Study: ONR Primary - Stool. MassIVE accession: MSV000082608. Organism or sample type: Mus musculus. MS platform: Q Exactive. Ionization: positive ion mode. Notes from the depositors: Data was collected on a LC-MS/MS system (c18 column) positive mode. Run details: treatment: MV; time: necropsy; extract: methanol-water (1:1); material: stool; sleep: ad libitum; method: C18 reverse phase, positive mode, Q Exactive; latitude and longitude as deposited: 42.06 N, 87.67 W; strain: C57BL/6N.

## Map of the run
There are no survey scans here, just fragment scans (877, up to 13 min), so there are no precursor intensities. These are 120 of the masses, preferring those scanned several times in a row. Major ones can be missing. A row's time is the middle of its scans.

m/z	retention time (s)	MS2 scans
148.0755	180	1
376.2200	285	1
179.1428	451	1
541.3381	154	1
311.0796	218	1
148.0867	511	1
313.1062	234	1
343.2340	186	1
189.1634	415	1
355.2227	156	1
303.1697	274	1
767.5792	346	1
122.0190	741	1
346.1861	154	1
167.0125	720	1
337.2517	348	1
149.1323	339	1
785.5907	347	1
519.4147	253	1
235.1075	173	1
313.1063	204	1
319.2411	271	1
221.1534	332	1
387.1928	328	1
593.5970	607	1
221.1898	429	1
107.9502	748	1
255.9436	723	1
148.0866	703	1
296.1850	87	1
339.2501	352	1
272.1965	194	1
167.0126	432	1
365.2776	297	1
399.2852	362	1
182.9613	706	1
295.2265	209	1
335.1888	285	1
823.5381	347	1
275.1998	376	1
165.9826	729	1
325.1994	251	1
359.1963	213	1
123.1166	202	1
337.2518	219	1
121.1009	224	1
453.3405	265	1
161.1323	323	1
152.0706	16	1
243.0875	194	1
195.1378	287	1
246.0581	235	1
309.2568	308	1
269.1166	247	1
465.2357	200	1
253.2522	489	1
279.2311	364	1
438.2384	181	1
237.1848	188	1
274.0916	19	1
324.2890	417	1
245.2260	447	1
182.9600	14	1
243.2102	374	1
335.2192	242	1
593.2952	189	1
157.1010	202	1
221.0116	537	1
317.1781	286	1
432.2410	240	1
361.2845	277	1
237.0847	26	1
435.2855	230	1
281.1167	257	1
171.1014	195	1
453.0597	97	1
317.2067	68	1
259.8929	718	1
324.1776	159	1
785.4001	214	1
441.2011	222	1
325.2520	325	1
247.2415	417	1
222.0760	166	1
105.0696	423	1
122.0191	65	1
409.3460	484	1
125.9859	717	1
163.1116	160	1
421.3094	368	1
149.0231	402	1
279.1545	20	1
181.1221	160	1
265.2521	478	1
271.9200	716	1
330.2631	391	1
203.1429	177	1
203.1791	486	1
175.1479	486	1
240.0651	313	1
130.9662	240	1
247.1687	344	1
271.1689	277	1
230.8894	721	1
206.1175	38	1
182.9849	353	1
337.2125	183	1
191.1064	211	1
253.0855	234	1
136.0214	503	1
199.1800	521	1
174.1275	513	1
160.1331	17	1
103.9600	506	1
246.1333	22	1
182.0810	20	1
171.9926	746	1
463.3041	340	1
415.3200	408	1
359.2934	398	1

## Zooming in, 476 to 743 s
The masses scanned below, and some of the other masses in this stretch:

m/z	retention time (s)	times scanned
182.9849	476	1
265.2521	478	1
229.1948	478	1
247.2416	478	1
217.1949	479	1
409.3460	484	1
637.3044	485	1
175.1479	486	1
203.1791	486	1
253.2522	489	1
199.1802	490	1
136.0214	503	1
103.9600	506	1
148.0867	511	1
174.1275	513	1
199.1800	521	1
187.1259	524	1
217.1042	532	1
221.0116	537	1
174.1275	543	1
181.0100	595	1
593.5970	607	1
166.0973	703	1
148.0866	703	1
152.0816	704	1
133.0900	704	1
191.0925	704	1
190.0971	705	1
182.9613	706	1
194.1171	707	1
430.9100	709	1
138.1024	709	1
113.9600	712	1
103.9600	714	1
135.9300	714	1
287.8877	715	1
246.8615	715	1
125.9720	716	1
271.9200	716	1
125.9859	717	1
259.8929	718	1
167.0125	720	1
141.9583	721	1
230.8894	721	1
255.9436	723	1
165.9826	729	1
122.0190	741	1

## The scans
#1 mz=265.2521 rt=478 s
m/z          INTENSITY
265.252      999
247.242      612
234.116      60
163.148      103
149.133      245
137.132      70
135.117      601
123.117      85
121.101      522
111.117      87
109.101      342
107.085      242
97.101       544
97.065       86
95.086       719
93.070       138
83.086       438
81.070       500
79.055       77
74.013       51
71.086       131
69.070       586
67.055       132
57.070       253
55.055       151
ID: FA 18:1, C18H34O2, [M+H-H2O]+ (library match). Class: fatty acid.
Peaks: m/z 55.055 C4H7+ | m/z 57.070 C4H9+ | m/z 67.055 C5H7+ | m/z 69.070 C5H9+ | m/z 71.086 C5H11+ | m/z 79.055 C6H7+ | m/z 81.070 C6H9+ | m/z 83.086 C6H11+ | m/z 93.070 C7H9+ | m/z 95.086 C7H11+ | m/z 97.065 C6H9O+ | m/z 97.101 C7H13+ | m/z 107.085 C8H11+ | m/z 109.101 C8H13+ | m/z 111.117 C8H15+ | m/z 121.101 C9H13+ | m/z 123.117 C9H15+ | m/z 135.117 C10H15+ | m/z 137.132 C10H17+ | m/z 149.133 C11H17+ | m/z 163.148 C12H19+ | m/z 247.242 C18H31+ (H2O lost) | m/z 265.252 C18H33O+ (precursor)

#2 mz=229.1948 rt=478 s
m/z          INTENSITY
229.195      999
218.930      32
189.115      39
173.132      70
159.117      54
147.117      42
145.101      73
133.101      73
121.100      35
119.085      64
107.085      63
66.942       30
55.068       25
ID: The ion is C17H25+. (p = 0.93).
Ranked candidates: heptadeca-1,7,9,13-tetraen-11-yne, C=CCCCCC=CC=CC#CC=CCCC as [M+H]+ 15% | CC(=O)C1=C2C(C)(C)C3CCC2(C3)C(C)(C)CC1 as [M+H-H2O]+ 5% | CC1(CO)CCCC2(C)C3=C(C=CCC3)CCC12 as [M+H-H2O]+ 4% | not listed 76%
Peaks: m/z 107.085 C8H11+ | m/z 119.085 C9H11+ | m/z 121.100 C9H13+ | m/z 133.101 C10H13+ (C7H12 lost) | m/z 145.101 C11H13+ (C6H12 lost) | m/z 147.117 C11H15+ (C6H10 lost) | m/z 159.117 C12H15+ (C5H10 lost) | m/z 173.132 C13H17+ (C4H8 lost) | m/z 229.195 C17H25+ (precursor)

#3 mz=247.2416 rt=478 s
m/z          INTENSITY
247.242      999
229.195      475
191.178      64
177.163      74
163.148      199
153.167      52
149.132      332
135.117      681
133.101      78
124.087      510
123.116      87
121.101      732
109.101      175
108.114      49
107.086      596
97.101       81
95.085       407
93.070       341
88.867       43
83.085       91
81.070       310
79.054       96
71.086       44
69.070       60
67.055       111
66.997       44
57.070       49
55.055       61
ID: Appears at about the same time as scan 1, and together they fit one molecule, C18H34O2, as [M+H-H2O]+ there and [M+H-2H2O]+ here. So this ion is probably C18H31+.
Peaks: m/z 55.055 C4H7+ | m/z 57.070 C4H9+ | m/z 67.055 C5H7+ | m/z 69.070 C5H9+ | m/z 71.086 C5H11+ | m/z 79.054 C6H7+ | m/z 81.070 C6H9+ | m/z 83.085 C6H11+ | m/z 93.070 C7H9+ | m/z 95.085 C7H11+ | m/z 97.101 C7H13+ | m/z 107.086 C8H11+ | m/z 109.101 C8H13+ | m/z 121.101 C9H13+ | m/z 123.116 C9H15+ | m/z 133.101 C10H13+ | m/z 135.117 C10H15+ | m/z 149.132 C11H17+ (C7H14 lost) | m/z 163.148 C12H19+ (C6H12 lost) | m/z 177.163 C13H21+ (C5H10 lost) | m/z 191.178 C14H23+ (C4H8 lost) | m/z 247.242 C18H31+ (precursor)

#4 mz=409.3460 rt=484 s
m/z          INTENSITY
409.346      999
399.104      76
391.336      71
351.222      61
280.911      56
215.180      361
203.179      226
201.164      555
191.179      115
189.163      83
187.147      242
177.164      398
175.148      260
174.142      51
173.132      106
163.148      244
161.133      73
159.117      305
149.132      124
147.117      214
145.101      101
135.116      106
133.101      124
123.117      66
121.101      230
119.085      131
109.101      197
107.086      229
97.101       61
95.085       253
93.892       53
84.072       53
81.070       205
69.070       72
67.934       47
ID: The ion is C29H45O+. (p = 1.00).
Peaks: m/z 69.070 C5H9+ | m/z 81.070 C6H9+ | m/z 95.085 C7H11+ | m/z 97.101 C7H13+ | m/z 107.086 C8H11+ | m/z 109.101 C8H13+ | m/z 119.085 C9H11+ | m/z 121.101 C9H13+ | m/z 123.117 C9H15+ | m/z 133.101 C10H13+ | m/z 135.116 C10H15+ | m/z 145.101 C11H13+ | m/z 147.117 C11H15+ | m/z 149.132 C11H17+ | m/z 159.117 C12H15+ | m/z 161.133 C12H17+ | m/z 163.148 C12H19+ | m/z 173.132 C13H17+ | m/z 175.148 C13H19+ | m/z 177.164 C13H21+ | m/z 187.147 C14H19+ | m/z 189.163 C14H21+ | m/z 191.179 C14H23+ | m/z 201.164 C15H21+ | m/z 203.179 C15H23+ | m/z 215.180 C16H23+ | m/z 391.336 C29H43+ (H2O lost) | m/z 409.346 C29H45O+ (precursor)

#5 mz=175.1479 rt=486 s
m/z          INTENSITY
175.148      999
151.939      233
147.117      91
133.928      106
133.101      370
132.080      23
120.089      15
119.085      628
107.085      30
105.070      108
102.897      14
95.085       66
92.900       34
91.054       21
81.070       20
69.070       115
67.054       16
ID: The ion is C13H19+. (p = 1.00).
Peaks: m/z 69.070 C5H9+ | m/z 95.085 C7H11+ (C6H8 lost) | m/z 105.070 C8H9+ (C5H10 lost) | m/z 107.085 C8H11+ (C5H8 lost) | m/z 119.085 C9H11+ (C4H8 lost) | m/z 133.101 C10H13+ (C3H6 lost) | m/z 147.117 C11H15+ (C2H4 lost) | m/z 175.148 C13H19+ (precursor)

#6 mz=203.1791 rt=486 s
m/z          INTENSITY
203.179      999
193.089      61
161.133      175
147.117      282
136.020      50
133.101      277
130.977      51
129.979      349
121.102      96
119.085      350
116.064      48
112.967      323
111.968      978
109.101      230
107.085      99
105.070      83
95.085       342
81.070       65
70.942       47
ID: The ion is C15H23+. (p = 1.00).
Peaks: m/z 81.070 C6H9+ | m/z 95.085 C7H11+ | m/z 105.070 C8H9+ (C7H14 lost) | m/z 107.085 C8H11+ (C7H12 lost) | m/z 109.101 C8H13+ (C7H10 lost) | m/z 119.085 C9H11+ (C6H12 lost) | m/z 121.102 C9H13+ (C6H10 lost) | m/z 133.101 C10H13+ (C5H10 lost) | m/z 147.117 C11H15+ (C4H8 lost) | m/z 161.133 C12H17+ (C3H6 lost) | m/z 203.179 C15H23+ (precursor)

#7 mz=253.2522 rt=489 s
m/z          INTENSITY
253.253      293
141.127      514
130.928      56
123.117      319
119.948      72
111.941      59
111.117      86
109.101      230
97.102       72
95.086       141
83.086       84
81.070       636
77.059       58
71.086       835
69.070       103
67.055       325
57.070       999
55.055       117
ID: The ion is C17H33O+. (p = 1.00). Likely class: Fatty Acyls.
Peaks: m/z 55.055 C4H7+ | m/z 57.070 C4H9+ | m/z 67.055 C5H7+ | m/z 69.070 C5H9+ | m/z 71.086 C5H11+ | m/z 81.070 C6H9+ | m/z 83.086 C6H11+ | m/z 95.086 C7H11+ | m/z 97.102 C7H13+ | m/z 109.101 C8H13+ | m/z 111.117 C8H15+ | m/z 123.117 C9H15+ | m/z 141.127 C9H17O+ | m/z 253.253 C17H33O+ (precursor)

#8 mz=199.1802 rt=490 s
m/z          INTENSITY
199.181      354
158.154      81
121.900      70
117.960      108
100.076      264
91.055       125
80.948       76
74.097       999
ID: Likely formula C11H22N2O ([M+H]+, ion C11H23N2O+). (p = 0.98). Likely class: Organic carbonic acids and derivatives.
Ranked candidates for C11H22N2O [M+H]+: 3-cyclohexyl-1,1-diethylurea, CCN(CC)C(=O)NC1CCCCC1 27% | not listed 73%
Peaks: m/z 74.097 C4H12N+ | m/z 91.055 C7H7+ | m/z 100.076 C5H10NO+ (C6H13N lost) | m/z 158.154 C9H20NO+ (C2H3N lost) | m/z 199.181 C11H23N2O+ (precursor)

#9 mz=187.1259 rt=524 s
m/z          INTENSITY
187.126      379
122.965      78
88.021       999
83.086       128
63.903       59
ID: Tentatively 3-cyclohexyl-1,1-dimethylthiourea, CN(C)C(=S)NC1CCCCC1 (C9H18N2S, [M+H]+). (p = 0.62).
Ranked candidates for C9H18N2S [M+H]+: 3-cyclohexyl-1,1-dimethylthiourea, CN(C)C(=S)NC1CCCCC1 62% | not listed 38%
Peaks: m/z 83.086 C6H11+ | m/z 88.021 C3H6NS+ (C6H13N lost) | m/z 187.126 C9H19N2S+ (precursor)

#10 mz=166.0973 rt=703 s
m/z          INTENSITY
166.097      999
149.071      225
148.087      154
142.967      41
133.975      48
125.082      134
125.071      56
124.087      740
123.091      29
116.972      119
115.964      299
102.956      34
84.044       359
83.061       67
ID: The ion is C8H12N3O+. (p = 1.00).
Peaks: m/z 83.061 C4H7N2+ (C4H5NO lost) | m/z 84.044 C4H6NO+ (C4H6N2 lost) | m/z 124.087 C6H10N3+ (C2H2O lost) | m/z 125.071 C6H9N2O+ (C2H3N lost) | m/z 148.087 C8H10N3+ (H2O lost) | m/z 149.071 C8H9N2O+ (NH3 lost) | m/z 166.097 C8H12N3O+ (precursor)

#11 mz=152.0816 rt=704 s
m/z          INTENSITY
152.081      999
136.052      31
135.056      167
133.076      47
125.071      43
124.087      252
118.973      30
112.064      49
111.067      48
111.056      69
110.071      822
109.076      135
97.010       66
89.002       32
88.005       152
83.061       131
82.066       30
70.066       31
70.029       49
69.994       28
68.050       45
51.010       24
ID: The ion is C7H10N3O+. (p = 1.00).
Peaks: m/z 68.050 C4H6N+ (C3H4N2O lost) | m/z 70.029 C3H4NO+ (C4H6N2 lost) | m/z 83.061 C4H7N2+ (C3H3NO lost) | m/z 109.076 C6H9N2+ (HNCO lost) | m/z 110.071 C5H8N3+ (C2H2O lost) | m/z 111.056 C5H7N2O+ (C2H3N lost) | m/z 124.087 C6H10N3+ (CO lost) | m/z 125.071 C6H9N2O+ (HCN lost) | m/z 135.056 C7H7N2O+ (NH3 lost) | m/z 152.081 C7H10N3O+ (precursor)

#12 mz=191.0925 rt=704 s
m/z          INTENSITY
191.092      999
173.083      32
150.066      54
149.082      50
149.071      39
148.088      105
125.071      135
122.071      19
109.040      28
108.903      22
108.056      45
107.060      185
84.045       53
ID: Likely formula C9H10N4O ([M+H]+, ion C9H11N4O+). (p = 0.86).
Peaks: m/z 84.045 C4H6NO+ | m/z 107.060 C6H7N2+ (C3H4N2O lost) | m/z 108.056 C5H6N3+ (C4H5NO lost) | m/z 109.040 C5H5N2O+ (C4H6N2 lost) | m/z 122.071 C6H8N3+ (C3H3NO lost) | m/z 125.071 C6H9N2O+ (C3H2N2 lost) | m/z 148.088 C8H10N3+ (HNCO lost) | m/z 149.071 C8H9N2O+ (CH2N2 lost) | m/z 149.082 C7H9N4+ (C2H2O lost) | m/z 150.066 C7H8N3O+ (C2H3N lost) | m/z 173.083 C9H9N4+ (H2O lost) | m/z 191.092 C9H11N4O+ (precursor)

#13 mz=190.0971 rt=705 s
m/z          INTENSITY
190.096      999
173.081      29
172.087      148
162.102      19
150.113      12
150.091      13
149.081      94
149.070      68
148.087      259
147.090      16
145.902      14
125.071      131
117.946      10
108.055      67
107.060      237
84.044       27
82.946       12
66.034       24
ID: Likely formula C10H11N3O ([M+H]+, ion C10H12N3O+). (p = 0.77).
Ranked candidates for C10H11N3O [M+H]+: Cc1cc(C)n2c(=O)cc(C)nc2n1 (in silico) 10% | not listed 90%
Peaks: m/z 66.034 C4H4N+ | m/z 84.044 C4H6NO+ | m/z 107.060 C6H7N2+ (C4H5NO lost) | m/z 108.055 C5H6N3+ (C5H6O lost) | m/z 125.071 C6H9N2O+ (C4H3N lost) | m/z 148.087 C8H10N3+ (C2H2O lost) | m/z 149.070 C8H9N2O+ (C2H3N lost) | m/z 162.102 C9H12N3+ (CO lost) | m/z 172.087 C10H10N3+ (H2O lost) | m/z 190.096 C10H12N3O+ (precursor)

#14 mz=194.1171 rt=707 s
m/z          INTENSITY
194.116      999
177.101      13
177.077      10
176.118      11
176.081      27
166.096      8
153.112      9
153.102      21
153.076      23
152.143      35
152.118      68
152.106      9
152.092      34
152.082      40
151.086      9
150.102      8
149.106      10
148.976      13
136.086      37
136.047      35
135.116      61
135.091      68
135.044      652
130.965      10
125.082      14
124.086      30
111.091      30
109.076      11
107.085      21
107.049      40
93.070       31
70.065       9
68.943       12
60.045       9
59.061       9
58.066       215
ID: The ion is C11H16NO2+. A better scan would help confirm this. (p = 0.98).
Ranked candidates for C11H16NO2 [M]+: (4-carboxyphenyl)methyl-trimethylazanium, C[N+](C)(C)Cc1ccc(C(=O)O)cc1 34% | not listed 66%
Peaks: m/z 58.066 C3H8N+ | m/z 93.070 C7H9+ | m/z 107.049 C7H7O+ (C4H9NO lost) | m/z 135.044 C8H7O2+ (C3H9N lost) | m/z 135.116 C10H15+ (CHNO2 lost) | m/z 194.116 C11H16NO2+ (precursor)

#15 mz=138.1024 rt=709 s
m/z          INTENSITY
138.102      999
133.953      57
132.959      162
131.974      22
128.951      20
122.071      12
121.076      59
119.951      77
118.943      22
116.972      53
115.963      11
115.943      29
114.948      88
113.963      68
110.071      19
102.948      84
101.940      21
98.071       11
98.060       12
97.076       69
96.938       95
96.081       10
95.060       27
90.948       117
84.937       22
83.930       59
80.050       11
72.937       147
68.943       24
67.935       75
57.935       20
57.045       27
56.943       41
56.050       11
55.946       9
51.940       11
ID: The ion is C7H12N3+. A better scan would help confirm this.

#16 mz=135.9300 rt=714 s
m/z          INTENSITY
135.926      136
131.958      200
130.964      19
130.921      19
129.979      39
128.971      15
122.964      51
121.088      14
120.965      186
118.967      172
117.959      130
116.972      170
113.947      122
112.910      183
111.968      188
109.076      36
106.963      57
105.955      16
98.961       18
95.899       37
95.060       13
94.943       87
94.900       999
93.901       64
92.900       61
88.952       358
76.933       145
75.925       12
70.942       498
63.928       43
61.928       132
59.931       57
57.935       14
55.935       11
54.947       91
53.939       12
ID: Likely inorganic or metal-containing ion. (p = 0.65)

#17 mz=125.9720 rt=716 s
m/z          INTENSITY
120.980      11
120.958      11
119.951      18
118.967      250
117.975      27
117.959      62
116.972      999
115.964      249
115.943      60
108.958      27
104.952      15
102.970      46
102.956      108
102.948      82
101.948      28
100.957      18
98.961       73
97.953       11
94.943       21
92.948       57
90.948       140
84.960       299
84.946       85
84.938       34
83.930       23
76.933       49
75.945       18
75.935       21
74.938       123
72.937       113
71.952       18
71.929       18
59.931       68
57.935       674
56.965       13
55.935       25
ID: Likely inorganic or metal-containing ion. (p = 0.80)

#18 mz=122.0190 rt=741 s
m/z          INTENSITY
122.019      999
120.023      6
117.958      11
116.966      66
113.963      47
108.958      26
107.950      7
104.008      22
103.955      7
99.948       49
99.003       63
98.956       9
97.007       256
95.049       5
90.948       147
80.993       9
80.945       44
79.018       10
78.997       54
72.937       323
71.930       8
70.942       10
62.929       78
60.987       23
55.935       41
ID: Likely inorganic or metal-containing ion. A better scan would help confirm this. (p = 0.78)

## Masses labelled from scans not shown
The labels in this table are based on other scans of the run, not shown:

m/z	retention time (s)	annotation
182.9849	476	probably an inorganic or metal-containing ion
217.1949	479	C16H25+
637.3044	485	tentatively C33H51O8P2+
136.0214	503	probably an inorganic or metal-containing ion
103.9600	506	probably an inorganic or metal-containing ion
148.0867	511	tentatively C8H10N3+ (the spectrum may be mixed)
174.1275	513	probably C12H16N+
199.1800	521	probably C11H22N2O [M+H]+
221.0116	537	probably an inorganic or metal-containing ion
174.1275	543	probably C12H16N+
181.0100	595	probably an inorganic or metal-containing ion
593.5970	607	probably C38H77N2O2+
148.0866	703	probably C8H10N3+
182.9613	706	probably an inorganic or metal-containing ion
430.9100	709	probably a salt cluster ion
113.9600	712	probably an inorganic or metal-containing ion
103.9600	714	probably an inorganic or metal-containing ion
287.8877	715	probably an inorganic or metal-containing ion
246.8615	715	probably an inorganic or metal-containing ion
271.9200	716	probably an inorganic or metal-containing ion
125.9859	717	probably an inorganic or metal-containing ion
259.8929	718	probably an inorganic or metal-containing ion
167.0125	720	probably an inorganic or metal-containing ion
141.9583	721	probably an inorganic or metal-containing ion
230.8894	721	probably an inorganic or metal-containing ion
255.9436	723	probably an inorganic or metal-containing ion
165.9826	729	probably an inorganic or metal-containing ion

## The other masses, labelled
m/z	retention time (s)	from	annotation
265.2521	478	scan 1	putatively FA 18:1, C18H34O2 [M+H-H2O]+
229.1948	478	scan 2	C17H25+
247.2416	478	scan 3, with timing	probably [M+H-2H2O]+ of the molecule that gives 265.2521 (putatively FA 18:1)
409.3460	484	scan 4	C29H45O+
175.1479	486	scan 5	C13H19+
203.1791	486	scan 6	C15H23+
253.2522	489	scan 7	C17H33O+
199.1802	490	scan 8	probably C11H22N2O [M+H]+
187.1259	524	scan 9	tentatively 3-cyclohexyl-1,1-dimethylthiourea, C9H18N2S [M+H]+
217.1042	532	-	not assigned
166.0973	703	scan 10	C8H12N3O+
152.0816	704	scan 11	C7H10N3O+
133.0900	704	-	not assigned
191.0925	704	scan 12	probably C9H10N4O [M+H]+
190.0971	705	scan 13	probably C10H11N3O [M+H]+
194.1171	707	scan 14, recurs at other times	probably C11H16NO2+ (perhaps background, or a peak's tail)
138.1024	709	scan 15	probably C7H12N3+
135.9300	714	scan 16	probably an inorganic or metal-containing ion
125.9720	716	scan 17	probably an inorganic or metal-containing ion
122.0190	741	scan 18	probably an inorganic or metal-containing ion

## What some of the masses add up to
- At 478 s, 2 masses probably come from one molecule, putatively FA 18:1 (C18H34O2): 265.2521 [M+H-H2O]+ and 247.2416 [M+H-2H2O]+.